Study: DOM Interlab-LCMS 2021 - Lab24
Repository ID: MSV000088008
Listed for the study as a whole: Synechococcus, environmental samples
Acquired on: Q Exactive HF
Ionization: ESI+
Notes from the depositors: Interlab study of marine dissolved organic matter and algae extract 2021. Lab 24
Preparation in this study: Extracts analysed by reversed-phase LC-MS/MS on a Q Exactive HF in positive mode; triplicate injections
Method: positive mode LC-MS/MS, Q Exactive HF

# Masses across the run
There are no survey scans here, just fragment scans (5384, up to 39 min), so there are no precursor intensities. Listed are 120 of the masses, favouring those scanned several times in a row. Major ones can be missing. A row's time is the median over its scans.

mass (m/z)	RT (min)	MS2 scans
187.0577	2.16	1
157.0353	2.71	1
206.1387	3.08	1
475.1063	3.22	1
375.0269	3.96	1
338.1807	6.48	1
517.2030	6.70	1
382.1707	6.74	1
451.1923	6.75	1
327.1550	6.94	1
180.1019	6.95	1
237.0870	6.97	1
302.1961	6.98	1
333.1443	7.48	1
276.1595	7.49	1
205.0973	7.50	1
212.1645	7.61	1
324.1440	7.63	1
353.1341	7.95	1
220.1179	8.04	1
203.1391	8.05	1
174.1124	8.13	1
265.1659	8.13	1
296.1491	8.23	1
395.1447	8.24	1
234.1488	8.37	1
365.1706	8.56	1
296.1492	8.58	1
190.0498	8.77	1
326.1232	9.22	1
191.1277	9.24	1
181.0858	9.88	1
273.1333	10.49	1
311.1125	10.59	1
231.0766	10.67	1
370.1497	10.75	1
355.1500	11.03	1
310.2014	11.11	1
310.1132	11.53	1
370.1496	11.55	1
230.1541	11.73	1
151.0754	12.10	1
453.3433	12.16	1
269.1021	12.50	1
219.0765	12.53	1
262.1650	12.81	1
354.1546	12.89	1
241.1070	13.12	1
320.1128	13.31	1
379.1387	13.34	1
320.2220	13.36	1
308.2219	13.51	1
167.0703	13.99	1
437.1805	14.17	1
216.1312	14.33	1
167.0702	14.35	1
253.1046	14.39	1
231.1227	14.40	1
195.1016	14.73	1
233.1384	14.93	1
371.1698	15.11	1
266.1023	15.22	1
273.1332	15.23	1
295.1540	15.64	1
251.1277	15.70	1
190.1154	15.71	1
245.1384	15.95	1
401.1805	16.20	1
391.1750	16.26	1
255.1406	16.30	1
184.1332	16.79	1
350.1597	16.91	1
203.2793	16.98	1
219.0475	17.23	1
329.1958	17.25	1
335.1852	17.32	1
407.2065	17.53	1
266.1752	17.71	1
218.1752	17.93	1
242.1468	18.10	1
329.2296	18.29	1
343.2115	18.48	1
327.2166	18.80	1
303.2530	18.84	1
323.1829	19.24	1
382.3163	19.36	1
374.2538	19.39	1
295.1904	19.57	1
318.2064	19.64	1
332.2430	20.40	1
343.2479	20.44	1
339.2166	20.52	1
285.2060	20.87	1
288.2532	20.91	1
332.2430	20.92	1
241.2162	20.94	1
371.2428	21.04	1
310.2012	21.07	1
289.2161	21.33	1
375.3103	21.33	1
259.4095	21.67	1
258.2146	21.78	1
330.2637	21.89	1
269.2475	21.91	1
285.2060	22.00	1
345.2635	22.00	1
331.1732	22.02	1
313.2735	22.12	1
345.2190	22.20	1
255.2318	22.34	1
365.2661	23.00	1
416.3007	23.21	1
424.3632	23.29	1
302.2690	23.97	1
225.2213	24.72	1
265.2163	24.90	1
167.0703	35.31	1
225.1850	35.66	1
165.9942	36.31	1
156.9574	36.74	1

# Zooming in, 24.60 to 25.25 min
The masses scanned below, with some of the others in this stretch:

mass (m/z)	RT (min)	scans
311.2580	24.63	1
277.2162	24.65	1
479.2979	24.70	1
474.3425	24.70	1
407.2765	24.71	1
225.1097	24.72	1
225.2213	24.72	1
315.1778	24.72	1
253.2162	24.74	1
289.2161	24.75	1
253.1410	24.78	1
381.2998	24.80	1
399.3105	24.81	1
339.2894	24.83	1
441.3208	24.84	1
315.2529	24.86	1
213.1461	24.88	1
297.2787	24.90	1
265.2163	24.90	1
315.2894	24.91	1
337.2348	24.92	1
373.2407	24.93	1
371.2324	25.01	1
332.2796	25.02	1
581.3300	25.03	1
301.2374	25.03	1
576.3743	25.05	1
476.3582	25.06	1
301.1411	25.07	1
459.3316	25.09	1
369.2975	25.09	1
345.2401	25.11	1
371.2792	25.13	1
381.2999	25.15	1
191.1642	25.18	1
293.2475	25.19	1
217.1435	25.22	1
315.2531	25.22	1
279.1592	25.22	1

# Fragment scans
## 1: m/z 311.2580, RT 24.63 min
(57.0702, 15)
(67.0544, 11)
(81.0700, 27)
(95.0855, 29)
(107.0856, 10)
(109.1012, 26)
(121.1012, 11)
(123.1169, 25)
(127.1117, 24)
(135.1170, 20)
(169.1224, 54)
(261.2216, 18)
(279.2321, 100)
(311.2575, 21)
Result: Probably FA 18:2;O methyl ester, C19H34O3, as [M+H]+. Estimated probability 0.78.
Peak assignments: 311.2575 C19H35O3+ (precursor); 279.2321 C18H31O2+ (CH4O lost); 261.2216 C18H29O+; 169.1224 C10H17O2+; 135.1170 C10H15+; 127.1117 C8H15O+; 123.1169 C9H15+; 121.1012 C9H13+; 109.1012 C8H13+; 107.0856 C8H11+; 95.0855 C7H11+; 81.0700 C6H9+; 67.0544 C5H7+; 57.0702 C4H9+

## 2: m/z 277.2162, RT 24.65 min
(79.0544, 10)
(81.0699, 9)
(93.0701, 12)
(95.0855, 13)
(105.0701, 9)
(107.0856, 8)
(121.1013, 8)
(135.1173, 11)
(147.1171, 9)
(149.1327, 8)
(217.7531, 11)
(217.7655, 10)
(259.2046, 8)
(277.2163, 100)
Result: The ion is C18H29O2+. Estimated probability 1.00.
Peak assignments: 277.2163 C18H29O2+ (precursor); 149.1327 C11H17+; 147.1171 C11H15+; 135.1173 C10H15+; 121.1013 C9H13+; 107.0856 C8H11+; 105.0701 C8H9+; 95.0855 C7H11+; 93.0701 C7H9+; 81.0699 C6H9+; 79.0544 C6H7+

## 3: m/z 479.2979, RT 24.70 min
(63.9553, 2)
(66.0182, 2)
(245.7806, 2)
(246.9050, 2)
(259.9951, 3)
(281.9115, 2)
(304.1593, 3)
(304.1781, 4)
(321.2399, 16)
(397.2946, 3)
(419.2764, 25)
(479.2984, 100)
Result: Likely formula C25H44O7 ([M+Na]+, ion C25H44NaO7+). Estimated probability 0.94.
Peak assignments: 479.2984 C25H44NaO7+ (precursor); 419.2764 C23H40NaO5+ (C2H4O2 lost); 397.2946 C23H41O5+ (C2H3NaO2 lost); 321.2399 C18H34NaO3+

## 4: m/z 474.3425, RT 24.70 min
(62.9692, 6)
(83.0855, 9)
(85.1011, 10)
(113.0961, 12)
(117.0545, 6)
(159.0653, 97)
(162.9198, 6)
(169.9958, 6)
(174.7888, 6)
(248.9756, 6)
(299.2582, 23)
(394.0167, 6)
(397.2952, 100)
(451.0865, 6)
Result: Appears at about the same time as scan 3, and the two masses fit one molecule, C25H44O7, as [M+Na]+ there and [M+NH4]+ here. So this ion is probably C25H48NO7+.
Peak assignments: 397.2952 C23H41O5+ (C2H7NO2 lost); 299.2582 C18H35O3+; 159.0653 C7H11O4+; 117.0545 C5H9O3+; 113.0961 C7H13O+; 85.1011 C6H13+; 83.0855 C6H11+

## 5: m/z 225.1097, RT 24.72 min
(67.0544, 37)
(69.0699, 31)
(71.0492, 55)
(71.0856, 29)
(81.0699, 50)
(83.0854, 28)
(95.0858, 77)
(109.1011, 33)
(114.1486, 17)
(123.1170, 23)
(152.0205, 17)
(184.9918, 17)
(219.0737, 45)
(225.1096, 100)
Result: Best ion formula, uncertain: C10H18NaO4+. The call may need more than this one scan. Estimated probability 0.72.
Peak assignments: 225.1096 C10H18NaO4+ (precursor); 123.1170 C9H15+; 109.1011 C8H13+; 95.0858 C7H11+; 83.0854 C6H11+; 81.0699 C6H9+; 71.0856 C5H11+; 71.0492 C4H7O+; 69.0699 C5H9+; 67.0544 C5H7+

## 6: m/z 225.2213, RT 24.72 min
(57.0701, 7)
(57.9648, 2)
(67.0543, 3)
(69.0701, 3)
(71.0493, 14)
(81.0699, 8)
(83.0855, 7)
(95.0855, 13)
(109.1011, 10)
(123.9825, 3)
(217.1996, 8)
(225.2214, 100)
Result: The ion is C15H29O+. Estimated probability 1.00.
Peak assignments: 225.2214 C15H29O+ (precursor); 109.1011 C8H13+; 95.0855 C7H11+; 83.0855 C6H11+; 81.0699 C6H9+; 71.0493 C4H7O+; 69.0701 C5H9+; 67.0543 C5H7+; 57.0701 C4H9+

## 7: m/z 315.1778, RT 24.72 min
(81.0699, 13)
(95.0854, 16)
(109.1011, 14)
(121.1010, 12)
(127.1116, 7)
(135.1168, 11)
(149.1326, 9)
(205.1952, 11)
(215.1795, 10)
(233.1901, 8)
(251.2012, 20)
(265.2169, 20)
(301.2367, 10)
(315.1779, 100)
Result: Low-mass fragments fit 149.1326 C11H17+, 135.1168 C10H15+, 127.1116 C8H15O+, 121.1010 C9H13+, 109.1011 C8H13+, 95.0854 C7H11+, 81.0699 C6H9+. No confident formula. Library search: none.

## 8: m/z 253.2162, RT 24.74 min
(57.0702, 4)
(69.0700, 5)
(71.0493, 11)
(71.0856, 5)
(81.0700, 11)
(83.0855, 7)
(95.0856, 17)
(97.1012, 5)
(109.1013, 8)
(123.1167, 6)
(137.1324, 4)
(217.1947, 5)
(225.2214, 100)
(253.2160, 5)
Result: The ion is C16H29O2+. Estimated probability 1.00. Class: Fatty Acyls.
Peak assignments: 253.2160 C16H29O2+ (precursor); 225.2214 C15H29O+ (CO lost); 217.1947 C16H25+ (2 H2O lost); 123.1167 C9H15+; 109.1013 C8H13+; 97.1012 C7H13+; 95.0856 C7H11+; 83.0855 C6H11+; 81.0700 C6H9+; 71.0856 C5H11+; 71.0493 C4H7O+; 69.0700 C5H9+; 57.0702 C4H9+

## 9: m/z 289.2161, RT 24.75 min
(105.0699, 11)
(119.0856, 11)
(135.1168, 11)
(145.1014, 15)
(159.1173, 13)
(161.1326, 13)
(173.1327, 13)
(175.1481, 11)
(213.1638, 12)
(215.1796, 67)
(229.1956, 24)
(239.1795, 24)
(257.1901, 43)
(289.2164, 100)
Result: The ion is C19H29O2+. Estimated probability 1.00.
Peak assignments: 289.2164 C19H29O2+ (precursor); 257.1901 C18H25O+ (CH4O lost); 239.1795 C18H23+; 229.1956 C17H25+ (C2H4O2 lost); 215.1796 C16H23+ (C3H6O2 lost); 213.1638 C16H21+ (C3H8O2 lost); 175.1481 C13H19+; 173.1327 C13H17+; 161.1326 C12H17+; 159.1173 C12H15+; 145.1014 C11H13+; 135.1168 C10H15+; 119.0856 C9H11+; 105.0699 C8H9+

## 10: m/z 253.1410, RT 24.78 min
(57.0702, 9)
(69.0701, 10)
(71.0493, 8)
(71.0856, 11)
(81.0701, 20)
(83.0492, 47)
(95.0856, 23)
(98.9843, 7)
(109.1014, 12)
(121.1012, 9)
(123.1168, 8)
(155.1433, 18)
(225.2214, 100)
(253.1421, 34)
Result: Best ion formula, uncertain: C12H22NaO4+. The call may need more than this one scan. Estimated probability 0.73.
Peak assignments: 253.1421 C12H22NaO4+ (precursor); 155.1433 C10H19O+ (C2H3NaO3 lost); 123.1168 C9H15+; 121.1012 C9H13+; 109.1014 C8H13+; 95.0856 C7H11+; 83.0492 C5H7O+; 81.0701 C6H9+; 71.0856 C5H11+; 71.0493 C4H7O+; 69.0701 C5H9+; 57.0702 C4H9+

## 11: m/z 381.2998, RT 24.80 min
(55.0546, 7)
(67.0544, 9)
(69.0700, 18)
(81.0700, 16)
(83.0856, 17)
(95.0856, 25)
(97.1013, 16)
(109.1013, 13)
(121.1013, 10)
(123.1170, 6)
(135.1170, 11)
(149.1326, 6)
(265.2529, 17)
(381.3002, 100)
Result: The ion is C23H41O4+. Estimated probability 1.00. Class: Glycerolipids.
Peak assignments: 381.3002 C23H41O4+ (precursor); 265.2529 C18H33O+; 149.1326 C11H17+; 135.1170 C10H15+; 123.1170 C9H15+; 121.1013 C9H13+; 109.1013 C8H13+; 97.1013 C7H13+; 95.0856 C7H11+; 83.0856 C6H11+; 81.0700 C6H9+; 69.0700 C5H9+; 67.0544 C5H7+; 55.0546 C4H7+

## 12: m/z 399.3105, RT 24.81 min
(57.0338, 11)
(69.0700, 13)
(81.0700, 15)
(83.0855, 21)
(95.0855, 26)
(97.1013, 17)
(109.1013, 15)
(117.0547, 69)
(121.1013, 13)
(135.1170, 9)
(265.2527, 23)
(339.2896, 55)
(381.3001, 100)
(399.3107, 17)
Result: Best ion formula, uncertain: C23H43O5+.
Peak assignments: 399.3107 C23H43O5+ (precursor); 381.3001 C23H41O4+ (H2O lost); 339.2896 C21H39O3+ (C2H4O2 lost); 265.2527 C18H33O+; 135.1170 C10H15+; 121.1013 C9H13+; 117.0547 C5H9O3+; 109.1013 C8H13+; 97.1013 C7H13+; 95.0855 C7H11+; 83.0855 C6H11+; 81.0700 C6H9+; 69.0700 C5H9+; 57.0338 C3H5O+

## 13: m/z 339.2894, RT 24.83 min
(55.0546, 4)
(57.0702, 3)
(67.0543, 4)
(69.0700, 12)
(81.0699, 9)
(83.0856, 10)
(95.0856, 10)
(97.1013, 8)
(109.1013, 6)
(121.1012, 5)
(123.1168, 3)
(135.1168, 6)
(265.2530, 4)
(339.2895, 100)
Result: The ion is C21H39O3+. Estimated probability 1.00. Class: Glycerolipids.
Peak assignments: 339.2895 C21H39O3+ (precursor); 265.2530 C18H33O+ (C3H6O2 lost); 135.1168 C10H15+; 123.1168 C9H15+; 121.1012 C9H13+; 109.1013 C8H13+; 97.1013 C7H13+; 95.0856 C7H11+; 83.0856 C6H11+; 81.0699 C6H9+; 69.0700 C5H9+; 67.0543 C5H7+; 57.0702 C4H9+; 55.0546 C4H7+

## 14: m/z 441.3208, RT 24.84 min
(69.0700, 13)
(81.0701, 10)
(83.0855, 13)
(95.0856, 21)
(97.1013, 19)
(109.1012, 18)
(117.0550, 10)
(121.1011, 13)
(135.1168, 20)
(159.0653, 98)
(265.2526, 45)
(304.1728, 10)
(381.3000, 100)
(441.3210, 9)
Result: Likely formula C25H44O6 ([M+H]+, ion C25H45O6+). Estimated probability 0.97. Class: Glycerolipids.
Peak assignments: 441.3210 C25H45O6+ (precursor); 381.3000 C23H41O4+ (C2H4O2 lost); 265.2526 C18H33O+; 159.0653 C7H11O4+; 135.1168 C10H15+; 121.1011 C9H13+; 117.0550 C5H9O3+; 109.1012 C8H13+; 97.1013 C7H13+; 95.0856 C7H11+; 83.0855 C6H11+; 81.0701 C6H9+; 69.0700 C5H9+

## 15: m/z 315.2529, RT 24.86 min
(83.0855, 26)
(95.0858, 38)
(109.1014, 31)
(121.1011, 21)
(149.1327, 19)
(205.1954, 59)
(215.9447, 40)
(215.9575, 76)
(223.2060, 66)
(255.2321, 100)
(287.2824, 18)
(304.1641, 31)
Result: Likely formula C18H34O4 ([M+H]+, ion C18H35O4+). Estimated probability 0.97. Class: Fatty Acyls.
Peak assignments: 255.2321 C16H31O2+ (C2H4O2 lost); 223.2060 C15H27O+ (C3H8O3 lost); 205.1954 C15H25+; 149.1327 C11H17+; 121.1011 C9H13+; 109.1014 C8H13+; 95.0858 C7H11+; 83.0855 C6H11+

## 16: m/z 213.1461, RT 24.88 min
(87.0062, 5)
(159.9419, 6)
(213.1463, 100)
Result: The ion is C10H22NaO3+. This ion alone may not settle the call.

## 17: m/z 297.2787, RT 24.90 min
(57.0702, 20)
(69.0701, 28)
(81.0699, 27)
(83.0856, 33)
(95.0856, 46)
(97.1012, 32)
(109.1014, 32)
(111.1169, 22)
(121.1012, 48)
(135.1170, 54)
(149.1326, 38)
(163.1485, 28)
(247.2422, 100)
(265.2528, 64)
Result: The ion is C19H37O2+. Estimated probability 1.00. Class: Fatty Acyls.
Peak assignments: 265.2528 C18H33O+ (CH4O lost); 247.2422 C18H31+; 163.1485 C12H19+; 149.1326 C11H17+; 135.1170 C10H15+; 121.1012 C9H13+; 111.1169 C8H15+; 109.1014 C8H13+; 97.1012 C7H13+; 95.0856 C7H11+; 83.0856 C6H11+; 81.0699 C6H9+; 69.0701 C5H9+; 57.0702 C4H9+

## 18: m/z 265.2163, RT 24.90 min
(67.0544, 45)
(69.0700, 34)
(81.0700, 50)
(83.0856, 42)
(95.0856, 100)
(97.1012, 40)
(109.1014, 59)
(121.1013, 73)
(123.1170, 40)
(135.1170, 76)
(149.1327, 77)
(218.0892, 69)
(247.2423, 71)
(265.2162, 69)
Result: The ion is C17H29O2+. Estimated probability 1.00.
Peak assignments: 265.2162 C17H29O2+ (precursor); 149.1327 C11H17+; 135.1170 C10H15+; 123.1170 C9H15+; 121.1013 C9H13+; 109.1014 C8H13+; 97.1012 C7H13+; 95.0856 C7H11+; 83.0856 C6H11+; 81.0700 C6H9+; 69.0700 C5H9+; 67.0544 C5H7+

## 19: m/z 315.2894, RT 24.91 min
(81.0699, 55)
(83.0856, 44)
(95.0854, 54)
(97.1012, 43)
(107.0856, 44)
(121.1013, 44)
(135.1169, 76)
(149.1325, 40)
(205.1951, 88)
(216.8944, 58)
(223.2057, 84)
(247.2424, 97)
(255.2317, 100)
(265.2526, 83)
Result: Likely formula C19H38O3 ([M+H]+, ion C19H39O3+). Estimated probability 0.98. Class: Fatty Acyls.
Peak assignments: 265.2526 C18H33O+; 255.2317 C16H31O2+ (C3H8O lost); 247.2424 C18H31+; 149.1325 C11H17+; 135.1169 C10H15+; 121.1013 C9H13+; 107.0856 C8H11+; 97.1012 C7H13+; 95.0854 C7H11+; 83.0856 C6H11+; 81.0699 C6H9+

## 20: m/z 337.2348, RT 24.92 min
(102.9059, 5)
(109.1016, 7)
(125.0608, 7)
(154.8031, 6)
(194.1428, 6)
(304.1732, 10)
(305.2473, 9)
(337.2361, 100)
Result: The ion is C18H34NaO4+. This ion alone may not settle the call.

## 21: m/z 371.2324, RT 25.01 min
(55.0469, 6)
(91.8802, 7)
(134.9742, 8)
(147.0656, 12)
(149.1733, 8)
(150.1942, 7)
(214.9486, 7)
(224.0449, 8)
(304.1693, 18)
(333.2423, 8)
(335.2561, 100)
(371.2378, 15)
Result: Losses from the precursor: HCl to 335.2561. Low-mass fragments fit 147.0656 C6H11O4+. No confident formula. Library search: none.

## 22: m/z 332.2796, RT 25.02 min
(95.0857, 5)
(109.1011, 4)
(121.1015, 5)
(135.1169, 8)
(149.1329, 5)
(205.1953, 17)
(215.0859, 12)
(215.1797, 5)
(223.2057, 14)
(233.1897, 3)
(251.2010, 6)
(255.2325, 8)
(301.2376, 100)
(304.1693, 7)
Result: The ion is C18H38NO4+. Estimated probability 1.00. Class: Fatty Acyls.
Peak assignments: 301.2376 C17H33O4+ (CH5N lost); 255.2325 C16H31O2+ (C2H7NO2 lost); 251.2010 C16H27O2+; 223.2057 C15H27O+; 215.1797 C16H23+; 205.1953 C15H25+; 149.1329 C11H17+; 135.1169 C10H15+; 121.1015 C9H13+; 95.0857 C7H11+

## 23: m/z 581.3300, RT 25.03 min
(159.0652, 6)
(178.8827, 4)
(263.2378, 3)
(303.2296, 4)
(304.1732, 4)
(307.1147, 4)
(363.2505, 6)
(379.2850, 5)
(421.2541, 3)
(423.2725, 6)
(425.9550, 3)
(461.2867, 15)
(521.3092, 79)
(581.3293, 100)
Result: Likely formula C29H50O10 ([M+Na]+, ion C29H50NaO10+). Estimated probability 0.97.
Peak assignments: 581.3293 C29H50NaO10+ (precursor); 521.3092 C27H46NaO8+ (C2H4O2 lost); 461.2867 C25H42NaO6+; 423.2725 C22H40NaO6+; 379.2850 C23H39O4+; 363.2505 C20H36NaO4+; 307.1147 C14H20NaO6+; 303.2296 C18H32NaO2+; 263.2378 C18H31O+; 159.0652 C7H11O4+

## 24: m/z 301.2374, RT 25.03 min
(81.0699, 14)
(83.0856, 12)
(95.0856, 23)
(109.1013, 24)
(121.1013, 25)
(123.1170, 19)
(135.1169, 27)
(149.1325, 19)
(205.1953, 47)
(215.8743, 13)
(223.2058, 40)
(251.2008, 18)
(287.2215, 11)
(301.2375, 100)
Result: The ion is C17H33O4+. Estimated probability 1.00.
Peak assignments: 301.2375 C17H33O4+ (precursor); 287.2215 C16H31O4+ (CH2 lost); 251.2008 C16H27O2+; 223.2058 C15H27O+ (C2H6O3 lost); 205.1953 C15H25+; 149.1325 C11H17+; 135.1169 C10H15+; 123.1170 C9H15+; 121.1013 C9H13+; 109.1013 C8H13+; 95.0856 C7H11+; 83.0856 C6H11+; 81.0699 C6H9+

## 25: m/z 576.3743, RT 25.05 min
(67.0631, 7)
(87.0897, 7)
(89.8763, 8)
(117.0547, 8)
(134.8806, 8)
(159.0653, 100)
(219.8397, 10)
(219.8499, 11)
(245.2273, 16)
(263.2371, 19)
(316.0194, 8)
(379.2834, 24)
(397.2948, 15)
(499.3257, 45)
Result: Comes out with scan 23, and the two masses fit one molecule, C29H50O10, as [M+Na]+ there and [M+NH4]+ here. Tentatively 2,3-diacetyloxypropyl 9,10-diacetyloxyoctadecanoate, CCCCCCCCC(OC(C)=O)C(CCCCCCCC(=O)OCC(COC(C)=O)OC(C)=O)OC(C)=O or a related isomer (C29H50O10, [M+NH4]+). Estimated probability 0.52.
Peak assignments: 499.3257 C27H47O8+ (C2H7NO2 lost); 397.2948 C23H41O5+; 379.2834 C23H39O4+; 263.2371 C18H31O+; 245.2273 C18H29+; 159.0653 C7H11O4+; 117.0547 C5H9O3+
Structure candidates for C29H50O10 [M+NH4]+, most likely first: 2,3-diacetyloxypropyl 9,10-diacetyloxyoctadecanoate, CCCCCCCCC(OC(C)=O)C(CCCCCCCC(=O)OCC(COC(C)=O)OC(C)=O)OC(C)=O (30%); 1,3-diacetyloxypropan-2-yl 9,10-diacetyloxyoctadecanoate, CCCCCCCCC(OC(C)=O)C(CCCCCCCC(=O)OC(COC(C)=O)COC(C)=O)OC(C)=O (6%); not listed (64%)

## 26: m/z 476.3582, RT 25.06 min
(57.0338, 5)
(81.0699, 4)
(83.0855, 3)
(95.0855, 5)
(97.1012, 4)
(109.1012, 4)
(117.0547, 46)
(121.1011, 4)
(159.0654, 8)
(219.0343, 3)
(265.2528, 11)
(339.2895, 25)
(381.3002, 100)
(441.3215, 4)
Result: Likely formula C25H46O7 ([M+NH4]+, ion C25H50NO7+). Estimated probability 0.99.
Peak assignments: 381.3002 C23H41O4+; 339.2895 C21H39O3+; 265.2528 C18H33O+; 159.0654 C7H11O4+; 117.0547 C5H9O3+; 109.1012 C8H13+; 95.0855 C7H11+; 57.0338 C3H5O+
Structure candidates for C25H46O7 [M+NH4]+, most likely first: CCCCCCCCCCCCCCCC(CC(=O)OC(CO)COC(C)=O)OC(C)=O (9%); not listed (91%)

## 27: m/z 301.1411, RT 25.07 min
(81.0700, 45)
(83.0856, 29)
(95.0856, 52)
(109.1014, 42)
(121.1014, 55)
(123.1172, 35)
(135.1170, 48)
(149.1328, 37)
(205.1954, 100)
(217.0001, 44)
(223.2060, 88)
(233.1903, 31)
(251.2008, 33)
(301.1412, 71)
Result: The ion is C16H22NaO4+. Estimated probability 0.97. Class: Benzene and substituted derivatives. This ion alone may not settle the call.
Peak assignments: 301.1412 C16H22NaO4+ (precursor); 149.1328 C11H17+; 135.1170 C10H15+; 123.1172 C9H15+; 121.1014 C9H13+; 109.1014 C8H13+; 95.0856 C7H11+; 83.0856 C6H11+; 81.0700 C6H9+

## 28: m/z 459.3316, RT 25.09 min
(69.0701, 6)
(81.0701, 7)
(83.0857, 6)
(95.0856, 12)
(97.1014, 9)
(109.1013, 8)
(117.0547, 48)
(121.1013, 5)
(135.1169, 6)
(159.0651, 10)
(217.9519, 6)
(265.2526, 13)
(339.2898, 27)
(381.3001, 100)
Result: Elutes with scan 26, and the two masses fit one molecule, C25H46O7, as [M+NH4]+ there and [M+H]+ here. So this ion is probably C25H47O7+.
Peak assignments: 381.3001 C23H41O4+ (C2H6O3 lost); 339.2898 C21H39O3+; 265.2526 C18H33O+; 159.0651 C7H11O4+; 135.1169 C10H15+; 121.1013 C9H13+; 117.0547 C5H9O3+; 109.1013 C8H13+; 97.1014 C7H13+; 95.0856 C7H11+; 83.0857 C6H11+; 81.0701 C6H9+; 69.0701 C5H9+
Structure candidates for C25H46O7 [M+H]+, most likely first: CCCCCCCCCCCCCCCC(CC(=O)OC(CO)COC(C)=O)OC(C)=O (9%); not listed (91%)

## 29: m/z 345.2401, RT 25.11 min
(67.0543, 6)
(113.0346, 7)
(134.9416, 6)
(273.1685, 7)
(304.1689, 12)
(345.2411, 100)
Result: The ion is C20H34NaO3+. This ion alone may not settle the call.

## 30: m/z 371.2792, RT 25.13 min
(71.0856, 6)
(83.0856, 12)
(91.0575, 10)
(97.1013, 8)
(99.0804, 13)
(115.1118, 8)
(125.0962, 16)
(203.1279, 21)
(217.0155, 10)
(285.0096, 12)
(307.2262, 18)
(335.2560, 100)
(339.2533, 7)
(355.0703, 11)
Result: Best ion formula, uncertain: C21H39O5+. The call may need more than this one scan.

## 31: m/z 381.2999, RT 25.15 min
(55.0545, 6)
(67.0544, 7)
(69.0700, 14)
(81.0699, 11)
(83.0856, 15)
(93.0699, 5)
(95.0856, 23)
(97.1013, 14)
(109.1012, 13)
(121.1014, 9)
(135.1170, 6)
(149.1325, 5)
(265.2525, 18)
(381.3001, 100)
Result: The ion is C23H41O4+. Estimated probability 1.00. Class: Glycerolipids.
Peak assignments: 381.3001 C23H41O4+ (precursor); 265.2525 C18H33O+; 149.1325 C11H17+; 135.1170 C10H15+; 121.1014 C9H13+; 109.1012 C8H13+; 97.1013 C7H13+; 95.0856 C7H11+; 93.0699 C7H9+; 83.0856 C6H11+; 81.0699 C6H9+; 69.0700 C5H9+; 67.0544 C5H7+; 55.0545 C4H7+

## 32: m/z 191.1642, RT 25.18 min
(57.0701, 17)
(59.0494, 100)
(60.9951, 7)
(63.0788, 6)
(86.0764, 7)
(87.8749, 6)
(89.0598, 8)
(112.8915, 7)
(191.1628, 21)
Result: Likely formula C10H22O3 ([M+H]+, ion C10H23O3+). Estimated probability 0.96. Class: Organooxygen compounds.
Peak assignments: 191.1628 C10H23O3+ (precursor); 89.0598 C4H9O2+; 59.0494 C3H7O+; 57.0701 C4H9+

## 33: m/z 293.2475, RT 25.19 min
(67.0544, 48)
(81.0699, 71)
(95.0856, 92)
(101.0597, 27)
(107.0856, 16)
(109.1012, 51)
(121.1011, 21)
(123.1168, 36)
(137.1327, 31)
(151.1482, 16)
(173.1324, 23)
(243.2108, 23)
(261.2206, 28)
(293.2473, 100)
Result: A weak lead: FA 18:3 methyl ester, C19H32O2, [M+H]+. Estimated probability 0.82.
Peak assignments: 293.2473 C19H33O2+ (precursor); 261.2206 C18H29O+ (CH4O lost); 243.2108 C18H27+; 151.1482 C11H19+; 137.1327 C10H17+; 123.1168 C9H15+; 121.1011 C9H13+; 109.1012 C8H13+; 107.0856 C8H11+; 101.0597 C5H9O2+; 95.0856 C7H11+; 81.0699 C6H9+; 67.0544 C5H7+

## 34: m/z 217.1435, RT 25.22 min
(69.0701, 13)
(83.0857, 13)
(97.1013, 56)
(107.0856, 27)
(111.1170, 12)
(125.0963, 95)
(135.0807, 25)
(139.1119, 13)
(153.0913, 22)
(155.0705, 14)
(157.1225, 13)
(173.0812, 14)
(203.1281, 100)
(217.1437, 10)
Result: Tentatively Dimethyl azelate, COC(=O)CCCCCCCC(=O)OC or a related isomer (C11H20O4, [M+H]+). Estimated probability 0.52. Class: Fatty Acyls.
Peak assignments: 217.1437 C11H21O4+ (precursor); 203.1281 C10H19O4+ (CH2 lost); 173.0812 C8H13O4+ (C3H8 lost); 157.1225 C9H17O2+ (C2H4O2 lost); 155.0705 C8H11O3+; 153.0913 C9H13O2+; 139.1119 C9H15O+ (C2H6O3 lost); 135.0807 C9H11O+; 125.0963 C8H13O+ (C3H8O3 lost); 111.1170 C8H15+; 107.0856 C8H11+; 97.1013 C7H13+; 83.0857 C6H11+; 69.0701 C5H9+
Structure candidates for C11H20O4 [M+H]+, most likely first: Dimethyl azelate, COC(=O)CCCCCCCC(=O)OC (40%); 10-Methoxy-10-oxodecanoic acid, COC(=O)CCCCCCCCC(=O)O (4%); not listed (56%)

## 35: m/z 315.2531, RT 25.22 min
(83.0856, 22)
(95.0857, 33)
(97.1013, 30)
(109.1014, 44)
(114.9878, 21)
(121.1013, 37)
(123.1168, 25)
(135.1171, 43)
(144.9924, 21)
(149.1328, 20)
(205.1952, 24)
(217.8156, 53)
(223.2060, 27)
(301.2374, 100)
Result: Likely formula C18H34O4 ([M+H]+, ion C18H35O4+). Estimated probability 0.89.
Peak assignments: 301.2374 C17H33O4+ (CH2 lost); 223.2060 C15H27O+ (C3H8O3 lost); 205.1952 C15H25+; 149.1328 C11H17+; 135.1171 C10H15+; 123.1168 C9H15+; 121.1013 C9H13+; 109.1014 C8H13+; 97.1013 C7H13+; 95.0857 C7H11+; 83.0856 C6H11+

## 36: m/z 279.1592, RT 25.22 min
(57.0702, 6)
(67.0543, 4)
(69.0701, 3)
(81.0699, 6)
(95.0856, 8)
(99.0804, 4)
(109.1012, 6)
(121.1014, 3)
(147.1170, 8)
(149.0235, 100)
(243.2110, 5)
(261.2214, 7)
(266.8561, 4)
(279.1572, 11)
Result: Likely formula C16H22O4 ([M+H]+, ion C16H23O4+). Estimated probability 0.96. Class: Benzene and substituted derivatives.
Peak assignments: 279.1572 C16H23O4+ (precursor); 149.0235 C8H5O3+; 147.1170 C11H15+; 109.1012 C8H13+; 99.0804 C6H11O+; 95.0856 C7H11+; 81.0699 C6H9+; 57.0702 C4H9+

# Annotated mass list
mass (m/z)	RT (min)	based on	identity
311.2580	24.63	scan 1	likely FA 18:2;O methyl ester, C19H34O3 [M+H]+
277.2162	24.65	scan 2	C18H29O2+
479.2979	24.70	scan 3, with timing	probably [M+Na]+ of the molecule that gives 474.3425 (C25H44O7)
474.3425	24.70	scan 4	probably C25H44O7 [M+NH4]+
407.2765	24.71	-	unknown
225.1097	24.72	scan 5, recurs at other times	tentatively C10H18NaO4+ (perhaps background, or a peak's tail)
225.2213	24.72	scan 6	C15H29O+
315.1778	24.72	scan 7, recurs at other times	unknown (perhaps background, or a peak's tail)
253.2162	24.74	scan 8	C16H29O2+
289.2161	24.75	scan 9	C19H29O2+
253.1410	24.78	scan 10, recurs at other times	tentatively C12H22NaO4+ (perhaps background, or a peak's tail)
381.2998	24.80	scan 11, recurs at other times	C23H41O4+ (perhaps background, or a peak's tail)
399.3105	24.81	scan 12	tentatively C23H43O5+
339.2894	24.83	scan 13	C21H39O3+
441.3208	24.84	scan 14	probably C25H44O6 [M+H]+
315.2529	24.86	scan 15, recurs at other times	probably C18H34O4 [M+H]+ (perhaps background, or a peak's tail)
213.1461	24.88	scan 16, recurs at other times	probably C10H22NaO3+ (perhaps background, or a peak's tail)
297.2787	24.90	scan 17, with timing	probably [M+H-H2O]+ of the molecule that gives 315.2894 (C19H38O3)
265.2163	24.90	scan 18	C17H29O2+
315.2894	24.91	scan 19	probably C19H38O3 [M+H]+
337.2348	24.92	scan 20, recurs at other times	probably C18H34NaO4+ (perhaps background, or a peak's tail)
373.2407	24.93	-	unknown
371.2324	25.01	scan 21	unknown
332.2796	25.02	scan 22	C18H38NO4+
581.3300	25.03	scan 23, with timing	probably [M+Na]+ of the molecule that gives 576.3743 (C29H50O10)
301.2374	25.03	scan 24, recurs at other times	C17H33O4+ (perhaps background, or a peak's tail)
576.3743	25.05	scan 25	tentatively 2,3-diacetyloxypropyl 9,10-diacetyloxyoctadecanoate or an isomer, C29H50O10 [M+NH4]+
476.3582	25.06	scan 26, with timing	probably [M+NH4]+ of the molecule that gives 459.3316 (C25H46O7)
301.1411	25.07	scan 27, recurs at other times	probably C16H22NaO4+ (perhaps background, or a peak's tail)
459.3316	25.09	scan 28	probably C25H46O7 [M+H]+
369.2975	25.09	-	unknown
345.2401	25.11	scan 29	probably C20H34NaO3+
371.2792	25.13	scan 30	tentatively C21H39O5+
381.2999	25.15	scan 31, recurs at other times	C23H41O4+ (perhaps background, or a peak's tail)
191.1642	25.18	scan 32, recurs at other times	probably C10H22O3 [M+H]+ (perhaps background, or a peak's tail)
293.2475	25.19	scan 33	tentatively FA 18:3 methyl ester, C19H32O2 [M+H]+
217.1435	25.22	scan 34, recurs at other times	tentatively Dimethyl azelate or an isomer, C11H20O4 [M+H]+ (perhaps background, or a peak's tail)
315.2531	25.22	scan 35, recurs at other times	probably C18H34O4 [M+H]+ (perhaps background, or a peak's tail)
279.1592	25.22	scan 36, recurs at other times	probably C16H22O4 [M+H]+ (perhaps background, or a peak's tail)

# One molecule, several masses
- At 24.70 min, 2 masses probably come from one molecule, C25H44O7: 474.3425 [M+NH4]+ and 479.2979 [M+Na]+.
- At 24.91 min, 2 masses probably come from one molecule, C19H38O3: 315.2894 [M+H]+ and 297.2787 [M+H-H2O]+.
- At 25.05 min, 2 masses probably come from one molecule, tentatively 2,3-diacetyloxypropyl 9,10-diacetyloxyoctadecanoate or an isomer (C29H50O10): 576.3743 [M+NH4]+ and 581.3300 [M+Na]+.
- At 25.09 min, 2 masses probably come from one molecule, C25H46O7: 459.3316 [M+H]+ and 476.3582 [M+NH4]+.